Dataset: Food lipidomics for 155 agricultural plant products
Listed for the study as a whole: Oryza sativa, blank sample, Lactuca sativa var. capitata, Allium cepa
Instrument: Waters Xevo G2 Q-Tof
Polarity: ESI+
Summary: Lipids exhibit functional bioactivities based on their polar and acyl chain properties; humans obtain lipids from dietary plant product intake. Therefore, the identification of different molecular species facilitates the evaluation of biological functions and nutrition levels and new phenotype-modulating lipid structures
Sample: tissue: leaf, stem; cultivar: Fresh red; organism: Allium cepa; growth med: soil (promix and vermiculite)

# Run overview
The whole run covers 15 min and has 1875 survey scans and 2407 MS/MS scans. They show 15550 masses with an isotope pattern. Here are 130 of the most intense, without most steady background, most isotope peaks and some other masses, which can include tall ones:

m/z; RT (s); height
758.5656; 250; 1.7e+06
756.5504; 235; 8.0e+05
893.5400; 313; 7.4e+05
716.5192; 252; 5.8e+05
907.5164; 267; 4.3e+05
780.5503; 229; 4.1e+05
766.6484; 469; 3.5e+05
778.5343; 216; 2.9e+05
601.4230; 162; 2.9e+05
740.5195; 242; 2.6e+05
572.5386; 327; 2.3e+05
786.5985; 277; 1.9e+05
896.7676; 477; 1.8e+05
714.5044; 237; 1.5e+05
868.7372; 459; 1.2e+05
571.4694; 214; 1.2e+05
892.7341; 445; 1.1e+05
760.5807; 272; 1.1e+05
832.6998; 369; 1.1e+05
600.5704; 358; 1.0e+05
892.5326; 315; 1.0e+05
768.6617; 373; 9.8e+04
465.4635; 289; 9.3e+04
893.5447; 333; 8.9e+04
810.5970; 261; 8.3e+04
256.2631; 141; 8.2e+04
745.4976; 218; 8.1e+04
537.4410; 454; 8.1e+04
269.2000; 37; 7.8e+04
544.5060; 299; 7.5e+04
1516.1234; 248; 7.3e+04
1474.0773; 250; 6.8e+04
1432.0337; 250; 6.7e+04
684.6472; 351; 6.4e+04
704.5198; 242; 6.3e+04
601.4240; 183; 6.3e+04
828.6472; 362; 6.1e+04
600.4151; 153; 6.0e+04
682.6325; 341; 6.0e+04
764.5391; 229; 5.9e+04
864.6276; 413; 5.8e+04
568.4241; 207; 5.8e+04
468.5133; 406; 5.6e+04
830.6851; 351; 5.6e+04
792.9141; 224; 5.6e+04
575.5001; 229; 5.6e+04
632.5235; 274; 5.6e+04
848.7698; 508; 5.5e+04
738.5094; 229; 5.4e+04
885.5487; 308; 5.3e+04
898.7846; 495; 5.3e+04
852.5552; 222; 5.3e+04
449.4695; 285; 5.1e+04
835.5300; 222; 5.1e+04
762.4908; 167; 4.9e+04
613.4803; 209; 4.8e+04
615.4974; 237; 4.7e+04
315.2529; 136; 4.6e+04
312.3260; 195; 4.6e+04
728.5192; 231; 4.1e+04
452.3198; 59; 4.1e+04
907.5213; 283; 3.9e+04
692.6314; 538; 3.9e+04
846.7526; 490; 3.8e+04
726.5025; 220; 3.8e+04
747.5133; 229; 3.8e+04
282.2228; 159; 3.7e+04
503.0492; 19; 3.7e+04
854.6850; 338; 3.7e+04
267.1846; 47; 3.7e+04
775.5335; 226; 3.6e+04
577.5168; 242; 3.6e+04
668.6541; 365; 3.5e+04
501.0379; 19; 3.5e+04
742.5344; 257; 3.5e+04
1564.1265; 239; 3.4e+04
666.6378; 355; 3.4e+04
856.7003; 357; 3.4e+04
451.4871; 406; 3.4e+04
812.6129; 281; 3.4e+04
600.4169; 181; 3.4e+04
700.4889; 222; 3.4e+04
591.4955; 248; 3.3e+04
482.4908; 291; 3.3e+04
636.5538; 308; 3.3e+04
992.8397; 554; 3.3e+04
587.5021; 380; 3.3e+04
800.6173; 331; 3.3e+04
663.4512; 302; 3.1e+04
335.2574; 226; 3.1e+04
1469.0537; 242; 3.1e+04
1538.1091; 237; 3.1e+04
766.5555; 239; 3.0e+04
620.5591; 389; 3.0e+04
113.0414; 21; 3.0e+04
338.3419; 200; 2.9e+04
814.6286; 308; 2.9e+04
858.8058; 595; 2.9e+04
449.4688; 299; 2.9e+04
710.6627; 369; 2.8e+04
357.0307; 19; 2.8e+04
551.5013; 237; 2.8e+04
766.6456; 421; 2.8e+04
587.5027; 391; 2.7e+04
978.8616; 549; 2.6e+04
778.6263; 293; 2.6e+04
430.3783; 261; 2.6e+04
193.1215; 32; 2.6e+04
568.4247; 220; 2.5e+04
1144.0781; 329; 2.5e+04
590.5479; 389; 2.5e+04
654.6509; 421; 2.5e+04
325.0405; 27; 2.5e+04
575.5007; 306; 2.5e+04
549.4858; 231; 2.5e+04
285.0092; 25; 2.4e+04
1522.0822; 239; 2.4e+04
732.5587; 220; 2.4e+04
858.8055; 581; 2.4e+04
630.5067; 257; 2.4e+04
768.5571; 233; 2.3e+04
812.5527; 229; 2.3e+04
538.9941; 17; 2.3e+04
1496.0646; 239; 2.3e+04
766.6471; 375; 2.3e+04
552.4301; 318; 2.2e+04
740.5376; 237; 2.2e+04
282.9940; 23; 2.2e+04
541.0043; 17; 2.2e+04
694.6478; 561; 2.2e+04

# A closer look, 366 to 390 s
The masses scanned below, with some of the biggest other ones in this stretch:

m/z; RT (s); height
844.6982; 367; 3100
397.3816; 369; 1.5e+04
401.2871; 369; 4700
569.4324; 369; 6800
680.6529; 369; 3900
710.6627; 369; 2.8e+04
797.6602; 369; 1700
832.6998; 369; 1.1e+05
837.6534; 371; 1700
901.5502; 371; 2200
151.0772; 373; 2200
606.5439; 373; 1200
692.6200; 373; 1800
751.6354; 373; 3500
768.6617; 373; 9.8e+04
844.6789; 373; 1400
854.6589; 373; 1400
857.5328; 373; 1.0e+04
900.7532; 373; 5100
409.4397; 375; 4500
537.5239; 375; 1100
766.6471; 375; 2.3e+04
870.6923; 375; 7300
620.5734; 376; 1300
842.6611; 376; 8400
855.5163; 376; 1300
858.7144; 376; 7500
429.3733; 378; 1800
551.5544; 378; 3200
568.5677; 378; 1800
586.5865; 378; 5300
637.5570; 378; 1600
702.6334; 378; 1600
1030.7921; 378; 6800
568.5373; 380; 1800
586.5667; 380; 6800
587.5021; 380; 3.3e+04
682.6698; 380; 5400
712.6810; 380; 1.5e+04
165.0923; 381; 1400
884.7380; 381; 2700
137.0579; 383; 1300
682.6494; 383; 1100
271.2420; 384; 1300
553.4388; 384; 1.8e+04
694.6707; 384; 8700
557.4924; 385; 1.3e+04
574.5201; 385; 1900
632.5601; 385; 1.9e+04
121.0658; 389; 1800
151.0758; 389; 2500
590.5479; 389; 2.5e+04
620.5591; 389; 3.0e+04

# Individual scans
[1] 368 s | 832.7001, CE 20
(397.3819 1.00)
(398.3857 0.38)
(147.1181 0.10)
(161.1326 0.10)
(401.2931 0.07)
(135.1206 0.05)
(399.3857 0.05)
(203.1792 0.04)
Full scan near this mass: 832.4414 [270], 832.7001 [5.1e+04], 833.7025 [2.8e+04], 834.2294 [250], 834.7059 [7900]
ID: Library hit: Sitoindoside I; C51H90O7; [M+NH4]+; CCCCCCCCCCCCCCCC(=O)OCC1OC(OC2CCC3(C)C(=CCC4C3CCC3(C)C(C(C)CCC(CC)C(C)C)CCC43)C2)C(O)C(O)C1O. Chain, branch and double-bond positions are not determined.
Fragment ions:
147.1181 C11H15+
161.1326 C12H17+
203.1792 C15H23+
397.3819 C29H49+

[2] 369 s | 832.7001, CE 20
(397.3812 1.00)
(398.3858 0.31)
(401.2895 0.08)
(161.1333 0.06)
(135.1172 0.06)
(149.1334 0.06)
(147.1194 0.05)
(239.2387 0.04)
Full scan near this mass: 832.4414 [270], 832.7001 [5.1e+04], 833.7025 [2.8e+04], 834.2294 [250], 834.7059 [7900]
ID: C51H90O7, seen as [M+NH4]+. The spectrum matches Sitoindoside I, CC12CCC(OC3OC(COC(=O)CCCCCCCCCCCCCCC)C(O)C(O)C3O)CC1=CCC1C2CCC2(C)C(C(C)CCC(CC)C(C)C)CCC12 (MSI level 2). Chain isomers are possible.
Fragment ions:
135.1172 C10H15+
149.1334 C11H17+
161.1333 C12H17+
239.2387 C16H31O+
397.3812 C29H49+
401.2895 C22H41O6+

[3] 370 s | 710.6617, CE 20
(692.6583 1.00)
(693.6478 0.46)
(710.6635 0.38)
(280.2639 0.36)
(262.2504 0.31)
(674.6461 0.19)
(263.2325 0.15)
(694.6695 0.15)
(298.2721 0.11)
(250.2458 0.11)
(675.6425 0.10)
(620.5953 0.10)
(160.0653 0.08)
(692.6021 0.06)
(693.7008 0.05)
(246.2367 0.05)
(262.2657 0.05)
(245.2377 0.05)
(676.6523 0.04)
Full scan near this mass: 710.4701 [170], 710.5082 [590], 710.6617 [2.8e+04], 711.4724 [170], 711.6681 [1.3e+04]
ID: Likely formula C44H87NO5 ([M+H]+, ion C44H88NO5+). Class: Sphingolipids.
Fragment ions:
262.2504 C18H32N+
280.2639 C18H34NO+
298.2721 C18H36NO2+
620.5953 C40H78NO3+ (C4H10O2 lost)
674.6461 C44H84NO3+ (2 H2O lost)
692.6583 C44H86NO4+ (H2O lost)
710.6635 C44H88NO5+ (precursor)

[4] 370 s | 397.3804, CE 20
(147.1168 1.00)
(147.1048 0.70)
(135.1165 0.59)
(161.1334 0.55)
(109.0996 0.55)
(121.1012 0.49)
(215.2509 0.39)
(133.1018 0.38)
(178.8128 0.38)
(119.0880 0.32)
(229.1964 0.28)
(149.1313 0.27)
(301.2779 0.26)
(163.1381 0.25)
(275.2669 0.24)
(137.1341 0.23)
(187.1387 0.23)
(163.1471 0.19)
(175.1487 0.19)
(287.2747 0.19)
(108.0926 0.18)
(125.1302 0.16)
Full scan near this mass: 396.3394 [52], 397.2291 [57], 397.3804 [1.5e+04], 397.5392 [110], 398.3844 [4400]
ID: The ion is C29H49+. May be an in-source fragment.
Fragment ions:
109.0996 C8H13+
121.1012 C9H13+
133.1018 C10H13+
135.1165 C10H15+
137.1341 C10H17+
147.1168 C11H15+
149.1313 C11H17+
161.1334 C12H17+
163.1471 C12H19+
175.1487 C13H19+
229.1964 C17H25+
287.2747 C21H35+

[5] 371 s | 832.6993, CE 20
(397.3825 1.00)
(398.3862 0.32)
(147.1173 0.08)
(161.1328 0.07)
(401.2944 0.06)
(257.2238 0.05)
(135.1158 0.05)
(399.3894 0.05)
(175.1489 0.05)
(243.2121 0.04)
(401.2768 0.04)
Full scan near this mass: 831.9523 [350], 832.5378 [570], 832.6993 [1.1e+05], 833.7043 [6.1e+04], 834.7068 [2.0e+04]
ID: Level 2: Sitoindoside I | C51H90O7 | [M+NH4]+ | CCCCCCCCCCCCCCCC(=O)OCC1OC(OC2CCC3(C)C(=CCC4C3CCC3(C)C(C(C)CCC(CC)C(C)C)CCC43)C2)C(O)C(O)C1O The spectrum does not place double bonds or branches.
Fragment ions:
135.1158 C10H15+
147.1173 C11H15+
161.1328 C12H17+
175.1489 C13H19+
243.2121 C18H27+
257.2238 C19H29+
397.3825 C29H49+

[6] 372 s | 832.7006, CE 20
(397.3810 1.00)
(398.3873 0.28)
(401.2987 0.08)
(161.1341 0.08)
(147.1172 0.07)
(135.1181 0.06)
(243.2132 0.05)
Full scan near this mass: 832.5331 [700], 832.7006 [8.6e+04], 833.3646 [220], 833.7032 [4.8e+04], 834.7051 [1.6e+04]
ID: Neutral formula C51H90O7 ([M+NH4]+); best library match Sitoindoside I, SMILES CCCCCCCCCCCCCCCC(=O)OCC1OC(OC2CCC3(C)C(=CCC4C3CCC3(C)C(C(C)CCC(CC)C(C)C)CCC43)C2)C(O)C(O)C1O. The spectrum does not place double bonds or branches.
Fragment ions:
135.1181 C10H15+
147.1172 C11H15+
161.1341 C12H17+
243.2132 C18H27+
397.3810 C29H49+

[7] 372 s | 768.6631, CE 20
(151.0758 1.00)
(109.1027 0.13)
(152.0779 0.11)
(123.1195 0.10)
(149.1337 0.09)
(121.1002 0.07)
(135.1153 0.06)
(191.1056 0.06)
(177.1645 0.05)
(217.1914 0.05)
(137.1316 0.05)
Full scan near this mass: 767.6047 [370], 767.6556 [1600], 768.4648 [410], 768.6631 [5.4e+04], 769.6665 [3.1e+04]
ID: Likely formula C53H82O2 ([M+NH4]+, ion C53H86NO2+). Class: Prenol lipids.
Fragment ions:
109.1027 C8H13+
121.1002 C9H13+
135.1153 C10H15+
137.1316 C10H17+
149.1337 C11H17+
151.0758 C9H11O2+
177.1645 C13H21+
191.1056 C12H15O2+
Ranked candidates for C53H82O2 [M+NH4]+:
plastochromanol 8, CC(C)=CCCC(C)=CCCC(C)=CCCC(C)=CCCC(C)=CCCC(C)=CCCC(C)=CCCC(C)=CCCC1(C)CCc2cc(O)c(C)c(C)c2O1 (18%)
plastoquinol-9, CC(C)=CCCC(C)=CCCC(C)=CCCC(C)=CCCC(C)=CCCC(C)=CCCC(C)=CCCC(C)=CCCC(C)=CCc1cc(O)c(C)c(C)c1O (12%)
not listed (70%)

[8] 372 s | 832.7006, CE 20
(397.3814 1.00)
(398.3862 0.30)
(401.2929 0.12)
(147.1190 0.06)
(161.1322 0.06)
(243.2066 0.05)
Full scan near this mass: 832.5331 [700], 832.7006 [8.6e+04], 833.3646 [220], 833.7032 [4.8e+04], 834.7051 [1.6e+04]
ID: [M+NH4]+ of Sitoindoside I (C51H90O7); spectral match. CCCCCCCCCCCCCCCC(=O)OCC1OC(OC2CCC3(C)C(=CCC4C3CCC3(C)C(C(C)CCC(CC)C(C)C)CCC43)C2)C(O)C(O)C1O Chain isomers are possible.
Fragment ions:
161.1322 C12H17+
397.3814 C29H49+

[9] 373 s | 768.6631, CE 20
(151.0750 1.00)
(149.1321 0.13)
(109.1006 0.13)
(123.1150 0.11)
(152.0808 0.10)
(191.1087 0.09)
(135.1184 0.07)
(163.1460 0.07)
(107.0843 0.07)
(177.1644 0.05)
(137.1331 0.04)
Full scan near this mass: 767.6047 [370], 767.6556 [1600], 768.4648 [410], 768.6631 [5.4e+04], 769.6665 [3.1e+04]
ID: Likely formula C53H82O2 ([M+NH4]+, ion C53H86NO2+). Class: Prenol lipids.
Fragment ions:
107.0843 C8H11+
109.1006 C8H13+
123.1150 C9H15+
135.1184 C10H15+
137.1331 C10H17+
149.1321 C11H17+
151.0750 C9H11O2+
177.1644 C13H21+
191.1087 C12H15O2+
Ranked candidates for C53H82O2 [M+NH4]+:
plastochromanol 8, CC(C)=CCCC(C)=CCCC(C)=CCCC(C)=CCCC(C)=CCCC(C)=CCCC(C)=CCCC(C)=CCCC1(C)CCc2cc(O)c(C)c(C)c2O1 (18%)
plastoquinol-9, CC(C)=CCCC(C)=CCCC(C)=CCCC(C)=CCCC(C)=CCCC(C)=CCCC(C)=CCCC(C)=CCCC(C)=CCc1cc(O)c(C)c(C)c1O (12%)
not listed (70%)

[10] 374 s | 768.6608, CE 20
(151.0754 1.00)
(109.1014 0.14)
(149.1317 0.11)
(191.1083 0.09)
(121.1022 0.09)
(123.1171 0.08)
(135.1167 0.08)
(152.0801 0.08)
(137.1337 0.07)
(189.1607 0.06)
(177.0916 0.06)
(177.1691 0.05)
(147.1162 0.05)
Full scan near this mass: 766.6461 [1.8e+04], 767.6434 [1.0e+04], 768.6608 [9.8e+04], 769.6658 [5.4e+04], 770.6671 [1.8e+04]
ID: Likely formula C53H82O2 ([M+NH4]+, ion C53H86NO2+).
Fragment ions:
109.1014 C8H13+
121.1022 C9H13+
123.1171 C9H15+
135.1167 C10H15+
137.1337 C10H17+
147.1162 C11H15+
149.1317 C11H17+
151.0754 C9H11O2+
177.0916 C11H13O2+
191.1083 C12H15O2+
Ranked candidates for C53H82O2 [M+NH4]+:
plastochromanol 8, CC(C)=CCCC(C)=CCCC(C)=CCCC(C)=CCCC(C)=CCCC(C)=CCCC(C)=CCCC(C)=CCCC1(C)CCc2cc(O)c(C)c(C)c2O1 (18%)
plastoquinol-9, CC(C)=CCCC(C)=CCCC(C)=CCCC(C)=CCCC(C)=CCCC(C)=CCCC(C)=CCCC(C)=CCCC(C)=CCc1cc(O)c(C)c(C)c1O (12%)
not listed (70%)

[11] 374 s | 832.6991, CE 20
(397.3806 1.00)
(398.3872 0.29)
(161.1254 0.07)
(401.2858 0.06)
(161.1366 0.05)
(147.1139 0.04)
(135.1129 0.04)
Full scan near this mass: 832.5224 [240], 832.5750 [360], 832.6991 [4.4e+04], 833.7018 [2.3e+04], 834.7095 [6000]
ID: Putatively Sitoindoside I (C51H90O7, [M+NH4]+): CCCCCCCCCCCCCCCC(=O)OCC1OC(OC2CCC3(C)C(=CCC4C3CCC3(C)C(C(C)CCC(CC)C(C)C)CCC43)C2)C(O)C(O)C1O Chain, branch and double-bond positions are not determined. Class: Lipids and lipid-like molecules / Steroids and steroid derivatives.
Fragment ions:
397.3806 C29H49+

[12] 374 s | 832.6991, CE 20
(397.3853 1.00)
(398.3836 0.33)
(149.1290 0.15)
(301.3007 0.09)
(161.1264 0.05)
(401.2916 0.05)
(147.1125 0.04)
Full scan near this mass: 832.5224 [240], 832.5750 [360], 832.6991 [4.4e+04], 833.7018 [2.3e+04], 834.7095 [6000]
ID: Neutral formula C51H90O7 ([M+NH4]+); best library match Sitoindoside I, SMILES CCCCCCCCCCCCCCCC(=O)OCC1OC(OC2CCC3(C)C(=CCC4C3CCC3(C)C(C(C)CCC(CC)C(C)C)CCC43)C2)C(O)C(O)C1O. Chain isomers are possible.
Fragment ions:
397.3853 C29H49+
401.2916 C22H41O6+

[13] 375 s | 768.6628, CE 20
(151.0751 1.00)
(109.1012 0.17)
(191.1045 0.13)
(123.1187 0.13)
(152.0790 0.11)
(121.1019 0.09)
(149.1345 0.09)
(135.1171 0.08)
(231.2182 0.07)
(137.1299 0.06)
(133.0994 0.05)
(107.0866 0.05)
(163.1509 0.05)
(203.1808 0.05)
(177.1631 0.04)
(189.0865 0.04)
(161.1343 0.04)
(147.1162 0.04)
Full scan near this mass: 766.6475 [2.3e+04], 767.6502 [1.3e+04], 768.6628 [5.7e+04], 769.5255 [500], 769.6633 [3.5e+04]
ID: Likely formula C53H82O2 ([M+NH4]+, ion C53H86NO2+).
Fragment ions:
107.0866 C8H11+
109.1012 C8H13+
121.1019 C9H13+
133.0994 C10H13+
135.1171 C10H15+
147.1162 C11H15+
151.0751 C9H11O2+
161.1343 C12H17+
177.1631 C13H21+
191.1045 C12H15O2+
203.1808 C15H23+
Ranked candidates for C53H82O2 [M+NH4]+:
plastochromanol 8, CC(C)=CCCC(C)=CCCC(C)=CCCC(C)=CCCC(C)=CCCC(C)=CCCC(C)=CCCC(C)=CCCC1(C)CCc2cc(O)c(C)c(C)c2O1 (18%)
plastoquinol-9, CC(C)=CCCC(C)=CCCC(C)=CCCC(C)=CCCC(C)=CCCC(C)=CCCC(C)=CCCC(C)=CCCC(C)=CCc1cc(O)c(C)c(C)c1O (12%)
not listed (70%)

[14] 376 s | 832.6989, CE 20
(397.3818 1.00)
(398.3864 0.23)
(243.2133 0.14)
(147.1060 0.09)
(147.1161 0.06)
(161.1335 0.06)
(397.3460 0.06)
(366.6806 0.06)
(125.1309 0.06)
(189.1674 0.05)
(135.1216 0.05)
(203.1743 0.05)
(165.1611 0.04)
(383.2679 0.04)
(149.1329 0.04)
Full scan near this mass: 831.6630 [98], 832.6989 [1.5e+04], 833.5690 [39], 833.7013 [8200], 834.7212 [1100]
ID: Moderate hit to Sitoindoside I, CCCCCCCCCCCCCCCC(=O)OCC1OC(OC2CCC3(C)C(=CCC4C3CCC3(C)C(C(C)CCC(CC)C(C)C)CCC43)C2)C(O)C(O)C1O; C51H90O7 as [M+NH4]+. The formula is firmer than the structure. Chain, branch and double-bond positions are not determined.
Fragment ions:
125.1309 C9H17+
147.1161 C11H15+
149.1329 C11H17+
161.1335 C12H17+
243.2133 C18H27+
397.3818 C29H49+

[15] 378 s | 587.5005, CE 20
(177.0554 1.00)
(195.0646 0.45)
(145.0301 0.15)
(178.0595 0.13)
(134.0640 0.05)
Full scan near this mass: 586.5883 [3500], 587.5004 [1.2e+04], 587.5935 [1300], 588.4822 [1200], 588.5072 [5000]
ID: The ion is C38H67O4+. Class: Cinnamic acids and derivatives.
Fragment ions:
145.0301 C9H5O2+
177.0554 C10H9O3+
195.0646 C10H11O4+

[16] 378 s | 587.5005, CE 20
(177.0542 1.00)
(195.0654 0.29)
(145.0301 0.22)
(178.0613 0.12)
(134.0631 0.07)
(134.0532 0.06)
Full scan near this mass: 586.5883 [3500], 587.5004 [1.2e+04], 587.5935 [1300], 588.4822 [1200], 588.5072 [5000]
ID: The ion is C38H67O4+. Class: Cinnamic acids and derivatives.
Fragment ions:
145.0301 C9H5O2+
177.0542 C10H9O3+
195.0654 C10H11O4+

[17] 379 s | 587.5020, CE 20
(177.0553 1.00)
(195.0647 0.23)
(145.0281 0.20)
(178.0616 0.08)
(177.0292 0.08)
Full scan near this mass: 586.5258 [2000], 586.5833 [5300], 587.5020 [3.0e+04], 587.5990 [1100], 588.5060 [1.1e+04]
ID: The ion is C38H67O4+. Class: Cinnamic acids and derivatives.
Fragment ions:
145.0281 C9H5O2+
177.0553 C10H9O3+
195.0647 C10H11O4+

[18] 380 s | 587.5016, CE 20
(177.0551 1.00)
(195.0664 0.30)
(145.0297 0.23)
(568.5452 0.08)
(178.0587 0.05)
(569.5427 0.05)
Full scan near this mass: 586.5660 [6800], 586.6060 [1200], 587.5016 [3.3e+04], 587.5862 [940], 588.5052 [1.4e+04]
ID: The ion is C38H67O4+. Class: Cinnamic acids and derivatives.
Fragment ions:
145.0297 C9H5O2+
177.0551 C10H9O3+
195.0664 C10H11O4+

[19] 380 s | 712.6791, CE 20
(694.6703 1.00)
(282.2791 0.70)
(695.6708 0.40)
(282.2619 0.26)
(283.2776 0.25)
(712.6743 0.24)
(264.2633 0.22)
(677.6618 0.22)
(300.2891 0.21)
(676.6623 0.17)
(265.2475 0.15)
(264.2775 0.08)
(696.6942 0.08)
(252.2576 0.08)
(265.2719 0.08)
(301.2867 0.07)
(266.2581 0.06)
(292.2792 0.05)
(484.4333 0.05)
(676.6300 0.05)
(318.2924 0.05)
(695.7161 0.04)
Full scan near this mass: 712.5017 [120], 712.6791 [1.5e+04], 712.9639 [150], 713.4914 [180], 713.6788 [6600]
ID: Likely formula C44H89NO5 ([M+H]+, ion C44H90NO5+). A better scan would help confirm this.
Fragment ions:
282.2791 C18H36NO+
300.2891 C18H38NO2+
301.2867 C22H37+
484.4333 C29H58NO4+
676.6623 C44H86NO3+ (2 H2O lost)
694.6703 C44H88NO4+ (H2O lost)
712.6743 C44H90NO5+ (precursor)

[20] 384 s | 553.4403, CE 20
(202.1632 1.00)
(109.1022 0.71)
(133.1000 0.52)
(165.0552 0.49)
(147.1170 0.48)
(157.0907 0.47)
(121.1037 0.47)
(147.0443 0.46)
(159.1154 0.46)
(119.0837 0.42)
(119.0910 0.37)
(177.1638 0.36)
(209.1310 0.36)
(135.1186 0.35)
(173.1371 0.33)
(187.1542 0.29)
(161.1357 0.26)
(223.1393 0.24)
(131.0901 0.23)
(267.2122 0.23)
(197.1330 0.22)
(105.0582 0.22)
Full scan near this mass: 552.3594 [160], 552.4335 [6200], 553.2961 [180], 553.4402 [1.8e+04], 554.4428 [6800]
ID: Ion formula probably C40H57O+. A better scan would help confirm this. Some main peaks are unassigned, so the spectrum may be mixed.

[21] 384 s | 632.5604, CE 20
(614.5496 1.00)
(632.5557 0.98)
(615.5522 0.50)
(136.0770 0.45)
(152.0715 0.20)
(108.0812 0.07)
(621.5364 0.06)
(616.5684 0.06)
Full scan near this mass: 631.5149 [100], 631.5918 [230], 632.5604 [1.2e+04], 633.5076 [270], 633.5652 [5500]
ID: Ion formula probably C40H74NO4+.
Fragment ions:
108.0812 C7H10N+
136.0770 C8H10NO+
152.0715 C8H10NO2+
614.5496 C40H72NO3+ (H2O lost)
632.5557 C40H74NO4+ (precursor)
Ranked candidates for C40H73NO4 [M+H]+:
CCCCCCCCCCCCCCCCCCCCCCCCCCCCCCCC(=O)NCC(O)c1ccc(O)c(O)c1 (in silico) (11%)
not listed (89%)

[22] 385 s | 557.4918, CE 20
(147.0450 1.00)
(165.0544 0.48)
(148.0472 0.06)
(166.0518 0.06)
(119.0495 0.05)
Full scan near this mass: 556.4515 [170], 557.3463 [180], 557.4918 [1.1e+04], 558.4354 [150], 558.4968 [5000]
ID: The ion is C37H65O3+.
Fragment ions:
119.0495 C8H7O+
147.0450 C9H7O2+
165.0544 C9H9O3+

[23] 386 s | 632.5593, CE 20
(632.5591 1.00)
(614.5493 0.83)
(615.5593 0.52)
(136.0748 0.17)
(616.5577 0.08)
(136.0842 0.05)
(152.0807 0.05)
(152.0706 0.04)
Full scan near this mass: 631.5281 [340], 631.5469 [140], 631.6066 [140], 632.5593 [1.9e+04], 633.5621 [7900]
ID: Ion formula probably C40H74NO4+.
Fragment ions:
136.0748 C8H10NO+
152.0706 C8H10NO2+
614.5493 C40H72NO3+ (H2O lost)
632.5591 C40H74NO4+ (precursor)
Ranked candidates for C40H73NO4 [M+H]+:
CCCCCCCCCCCCCCCCCCCCCCCCCCCCCCCC(=O)NCC(O)c1ccc(O)c(O)c1 (in silico) (11%)
not listed (89%)

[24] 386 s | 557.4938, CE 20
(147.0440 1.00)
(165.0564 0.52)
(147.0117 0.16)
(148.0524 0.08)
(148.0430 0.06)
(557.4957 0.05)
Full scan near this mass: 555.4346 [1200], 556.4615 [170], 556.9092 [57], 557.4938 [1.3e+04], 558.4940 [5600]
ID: Likely formula C37H64O3 ([M+H]+, ion C37H65O3+). Class: Cinnamic acids and derivatives.
Fragment ions:
147.0440 C9H7O2+
165.0564 C9H9O3+
557.4957 C37H65O3+ (precursor)
Ranked candidates for C37H64O3 [M+H]+:
octacosyl 3-(4-hydroxyphenyl)prop-2-enoate, CCCCCCCCCCCCCCCCCCCCCCCCCCCCOC(=O)C=Cc1ccc(O)cc1 (49%)
not listed (51%)

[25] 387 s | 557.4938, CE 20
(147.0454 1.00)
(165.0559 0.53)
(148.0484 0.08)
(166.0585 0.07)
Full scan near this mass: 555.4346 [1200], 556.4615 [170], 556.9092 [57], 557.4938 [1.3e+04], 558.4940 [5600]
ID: Likely formula C37H64O3 ([M+H]+, ion C37H65O3+). Class: Cinnamic acids and derivatives.
Fragment ions:
147.0454 C9H7O2+
165.0559 C9H9O3+
Ranked candidates for C37H64O3 [M+H]+:
octacosyl 3-(4-hydroxyphenyl)prop-2-enoate, CCCCCCCCCCCCCCCCCCCCCCCCCCCCOC(=O)C=Cc1ccc(O)cc1 (49%)
not listed (51%)

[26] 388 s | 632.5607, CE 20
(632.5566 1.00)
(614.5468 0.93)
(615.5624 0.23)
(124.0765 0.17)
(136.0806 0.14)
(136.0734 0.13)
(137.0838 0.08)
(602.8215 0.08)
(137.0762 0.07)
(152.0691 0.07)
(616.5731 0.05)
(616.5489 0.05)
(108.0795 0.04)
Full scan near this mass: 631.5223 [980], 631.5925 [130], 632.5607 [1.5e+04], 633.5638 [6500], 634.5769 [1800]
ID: Ion formula probably C40H74NO4+.
Fragment ions:
108.0795 C7H10N+
124.0765 C7H10NO+
152.0691 C8H10NO2+
614.5468 C40H72NO3+ (H2O lost)
632.5566 C40H74NO4+ (precursor)
Ranked candidates for C40H73NO4 [M+H]+:
CCCCCCCCCCCCCCCCCCCCCCCCCCCCCCCC(=O)NCC(O)c1ccc(O)c(O)c1 (in silico) (11%)
not listed (89%)

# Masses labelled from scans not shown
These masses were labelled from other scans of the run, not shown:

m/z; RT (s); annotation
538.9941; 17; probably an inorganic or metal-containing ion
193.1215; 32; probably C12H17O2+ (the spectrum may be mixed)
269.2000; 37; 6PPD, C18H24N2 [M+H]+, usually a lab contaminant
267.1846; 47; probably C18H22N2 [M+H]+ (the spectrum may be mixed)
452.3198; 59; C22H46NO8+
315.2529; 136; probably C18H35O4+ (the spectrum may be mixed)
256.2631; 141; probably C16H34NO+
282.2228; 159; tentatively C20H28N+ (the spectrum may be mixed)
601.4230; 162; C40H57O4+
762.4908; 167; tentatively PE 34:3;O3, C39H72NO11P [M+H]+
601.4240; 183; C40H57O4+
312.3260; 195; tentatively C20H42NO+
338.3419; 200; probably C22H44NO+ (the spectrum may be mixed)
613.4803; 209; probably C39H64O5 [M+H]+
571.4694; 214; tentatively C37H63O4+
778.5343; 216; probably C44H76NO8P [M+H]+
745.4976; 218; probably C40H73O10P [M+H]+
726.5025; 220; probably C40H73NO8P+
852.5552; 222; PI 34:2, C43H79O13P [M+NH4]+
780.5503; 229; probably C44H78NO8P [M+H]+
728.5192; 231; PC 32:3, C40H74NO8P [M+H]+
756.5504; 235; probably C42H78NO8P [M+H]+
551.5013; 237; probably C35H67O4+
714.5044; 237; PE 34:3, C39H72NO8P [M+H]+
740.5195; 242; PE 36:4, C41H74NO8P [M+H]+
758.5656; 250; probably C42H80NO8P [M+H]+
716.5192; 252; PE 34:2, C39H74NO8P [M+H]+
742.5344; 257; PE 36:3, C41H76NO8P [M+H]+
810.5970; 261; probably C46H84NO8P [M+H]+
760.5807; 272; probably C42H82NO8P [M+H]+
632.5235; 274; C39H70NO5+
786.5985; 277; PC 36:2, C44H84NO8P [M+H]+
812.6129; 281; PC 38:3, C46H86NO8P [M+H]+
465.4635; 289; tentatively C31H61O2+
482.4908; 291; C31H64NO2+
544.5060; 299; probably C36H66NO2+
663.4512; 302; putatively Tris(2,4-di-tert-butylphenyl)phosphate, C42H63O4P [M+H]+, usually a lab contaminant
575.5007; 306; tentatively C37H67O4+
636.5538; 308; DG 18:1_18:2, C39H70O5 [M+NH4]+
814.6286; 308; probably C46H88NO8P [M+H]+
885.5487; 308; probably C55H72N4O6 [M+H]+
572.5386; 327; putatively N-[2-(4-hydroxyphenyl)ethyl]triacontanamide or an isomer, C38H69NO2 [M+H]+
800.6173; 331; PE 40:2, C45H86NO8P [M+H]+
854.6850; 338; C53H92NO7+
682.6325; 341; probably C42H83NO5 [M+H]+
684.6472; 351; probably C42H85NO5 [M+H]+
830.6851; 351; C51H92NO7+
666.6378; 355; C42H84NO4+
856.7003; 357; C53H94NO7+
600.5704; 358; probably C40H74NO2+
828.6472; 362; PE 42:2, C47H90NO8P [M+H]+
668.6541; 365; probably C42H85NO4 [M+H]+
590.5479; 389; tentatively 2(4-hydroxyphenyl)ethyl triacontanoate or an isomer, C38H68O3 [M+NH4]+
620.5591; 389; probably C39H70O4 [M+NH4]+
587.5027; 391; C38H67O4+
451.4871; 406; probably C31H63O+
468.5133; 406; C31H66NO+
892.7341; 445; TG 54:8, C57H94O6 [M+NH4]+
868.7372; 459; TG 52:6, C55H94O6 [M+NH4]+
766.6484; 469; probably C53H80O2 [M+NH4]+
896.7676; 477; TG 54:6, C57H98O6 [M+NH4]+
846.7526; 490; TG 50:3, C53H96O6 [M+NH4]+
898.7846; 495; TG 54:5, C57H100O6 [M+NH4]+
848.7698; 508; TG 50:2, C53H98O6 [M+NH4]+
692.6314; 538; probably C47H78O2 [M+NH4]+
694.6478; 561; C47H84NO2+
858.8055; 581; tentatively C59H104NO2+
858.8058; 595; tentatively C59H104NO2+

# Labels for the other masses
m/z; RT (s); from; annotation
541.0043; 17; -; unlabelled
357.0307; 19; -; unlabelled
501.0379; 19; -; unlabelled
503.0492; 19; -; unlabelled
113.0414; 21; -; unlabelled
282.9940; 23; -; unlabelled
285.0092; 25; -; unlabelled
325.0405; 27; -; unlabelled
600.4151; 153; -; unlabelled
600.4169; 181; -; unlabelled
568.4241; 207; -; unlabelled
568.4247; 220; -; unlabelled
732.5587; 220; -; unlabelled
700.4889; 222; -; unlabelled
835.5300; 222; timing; probably [M+H]+ of the molecule that gives 852.5552 (PI 34:2)
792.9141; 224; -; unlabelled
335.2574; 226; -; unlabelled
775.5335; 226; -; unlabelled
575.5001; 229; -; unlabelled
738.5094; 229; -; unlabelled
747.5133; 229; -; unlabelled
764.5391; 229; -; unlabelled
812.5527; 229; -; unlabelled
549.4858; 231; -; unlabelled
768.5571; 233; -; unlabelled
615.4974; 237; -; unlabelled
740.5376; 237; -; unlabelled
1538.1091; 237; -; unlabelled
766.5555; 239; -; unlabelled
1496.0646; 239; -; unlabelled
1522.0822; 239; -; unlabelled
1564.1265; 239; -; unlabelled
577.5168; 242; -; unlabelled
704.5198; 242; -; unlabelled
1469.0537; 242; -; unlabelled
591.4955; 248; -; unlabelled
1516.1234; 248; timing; probably [2M+H]+ of the molecule that gives 758.5656 (C42H80NO8P)
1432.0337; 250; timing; probably [2M+H]+ of the molecule that gives 716.5192 (PE 34:2)
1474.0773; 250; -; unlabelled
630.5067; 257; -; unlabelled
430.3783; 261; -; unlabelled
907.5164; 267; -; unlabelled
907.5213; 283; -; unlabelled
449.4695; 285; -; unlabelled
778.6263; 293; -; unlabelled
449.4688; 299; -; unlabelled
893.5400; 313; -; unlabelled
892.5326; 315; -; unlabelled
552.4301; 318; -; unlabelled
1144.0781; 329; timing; probably [2M+H]+ of the molecule that gives 572.5386 (putatively N-[2-(4-hydroxyphenyl)ethyl]triacontanamide or an isomer)
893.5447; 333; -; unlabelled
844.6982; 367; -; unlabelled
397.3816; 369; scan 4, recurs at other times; probably C29H49+ (perhaps background, or a peak's tail)
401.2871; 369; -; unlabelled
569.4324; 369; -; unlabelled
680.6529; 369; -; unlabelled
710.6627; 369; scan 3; probably C44H87NO5 [M+H]+
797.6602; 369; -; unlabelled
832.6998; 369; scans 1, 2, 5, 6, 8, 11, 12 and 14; putatively Sitoindoside I or an isomer, C51H90O7 [M+NH4]+
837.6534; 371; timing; probably [M+Na]+ of the molecule that gives 832.6998 (putatively Sitoindoside I or an isomer)
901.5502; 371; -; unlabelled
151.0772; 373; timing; probably an in-source fragment of the molecule that gives 768.6617 (C53H82O2)
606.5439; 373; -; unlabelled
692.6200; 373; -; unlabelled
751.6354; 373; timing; probably [M+H]+ of the molecule that gives 768.6617 (C53H82O2)
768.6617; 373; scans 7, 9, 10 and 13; probably C53H82O2 [M+NH4]+
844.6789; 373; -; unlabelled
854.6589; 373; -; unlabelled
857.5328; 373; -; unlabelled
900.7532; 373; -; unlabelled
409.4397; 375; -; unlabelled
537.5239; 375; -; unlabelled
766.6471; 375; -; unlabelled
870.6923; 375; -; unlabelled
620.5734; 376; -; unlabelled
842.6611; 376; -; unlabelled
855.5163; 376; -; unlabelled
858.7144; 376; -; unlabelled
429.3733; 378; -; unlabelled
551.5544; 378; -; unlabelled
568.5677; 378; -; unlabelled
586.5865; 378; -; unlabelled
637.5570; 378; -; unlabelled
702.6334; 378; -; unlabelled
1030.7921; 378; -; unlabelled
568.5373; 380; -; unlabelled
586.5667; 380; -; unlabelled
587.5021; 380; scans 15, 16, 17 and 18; C38H67O4+
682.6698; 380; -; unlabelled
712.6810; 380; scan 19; probably C44H89NO5 [M+H]+
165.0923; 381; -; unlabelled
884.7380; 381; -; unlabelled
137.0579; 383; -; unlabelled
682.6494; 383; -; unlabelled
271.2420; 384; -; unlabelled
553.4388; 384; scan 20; tentatively C40H57O+ (the spectrum may be mixed)
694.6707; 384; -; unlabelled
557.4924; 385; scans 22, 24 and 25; probably C37H64O3 [M+H]+
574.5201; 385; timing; probably [M+NH4]+ of the molecule that gives 557.4924 (C37H64O3)
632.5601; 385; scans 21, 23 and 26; tentatively C40H74NO4+
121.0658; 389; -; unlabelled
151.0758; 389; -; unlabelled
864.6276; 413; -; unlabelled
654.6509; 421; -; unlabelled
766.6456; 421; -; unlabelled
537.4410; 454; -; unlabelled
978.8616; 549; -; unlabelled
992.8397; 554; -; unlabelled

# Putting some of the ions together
- At 222 s, 2 masses probably come from one molecule, PI 34:2 (C43H79O13P): 852.5552 [M+NH4]+ and 835.5300 [M+H]+.
- At 250 s, 2 masses probably come from one molecule, C42H80NO8P: 758.5656 [M+H]+ and 1516.1234 [2M+H]+.
- At 252 s, 2 masses probably come from one molecule, PE 34:2 (C39H74NO8P): 716.5192 [M+H]+ and 1432.0337 [2M+H]+.
- At 327 s, 2 masses probably come from one molecule, putatively N-[2-(4-hydroxyphenyl)ethyl]triacontanamide or an isomer (C38H69NO2): 572.5386 [M+H]+ and 1144.0781 [2M+H]+.
- At 369 s, 2 masses probably come from one molecule, putatively Sitoindoside I or an isomer (C51H90O7): 832.6998 [M+NH4]+ and 837.6534 [M+Na]+.
- At 373 s, 3 masses probably come from one molecule, C53H82O2: 768.6617 [M+NH4]+, 751.6354 [M+H]+ and 151.0772 fragment.
- At 385 s, 2 masses probably come from one molecule, C37H64O3: 557.4924 [M+H]+ and 574.5201 [M+NH4]+.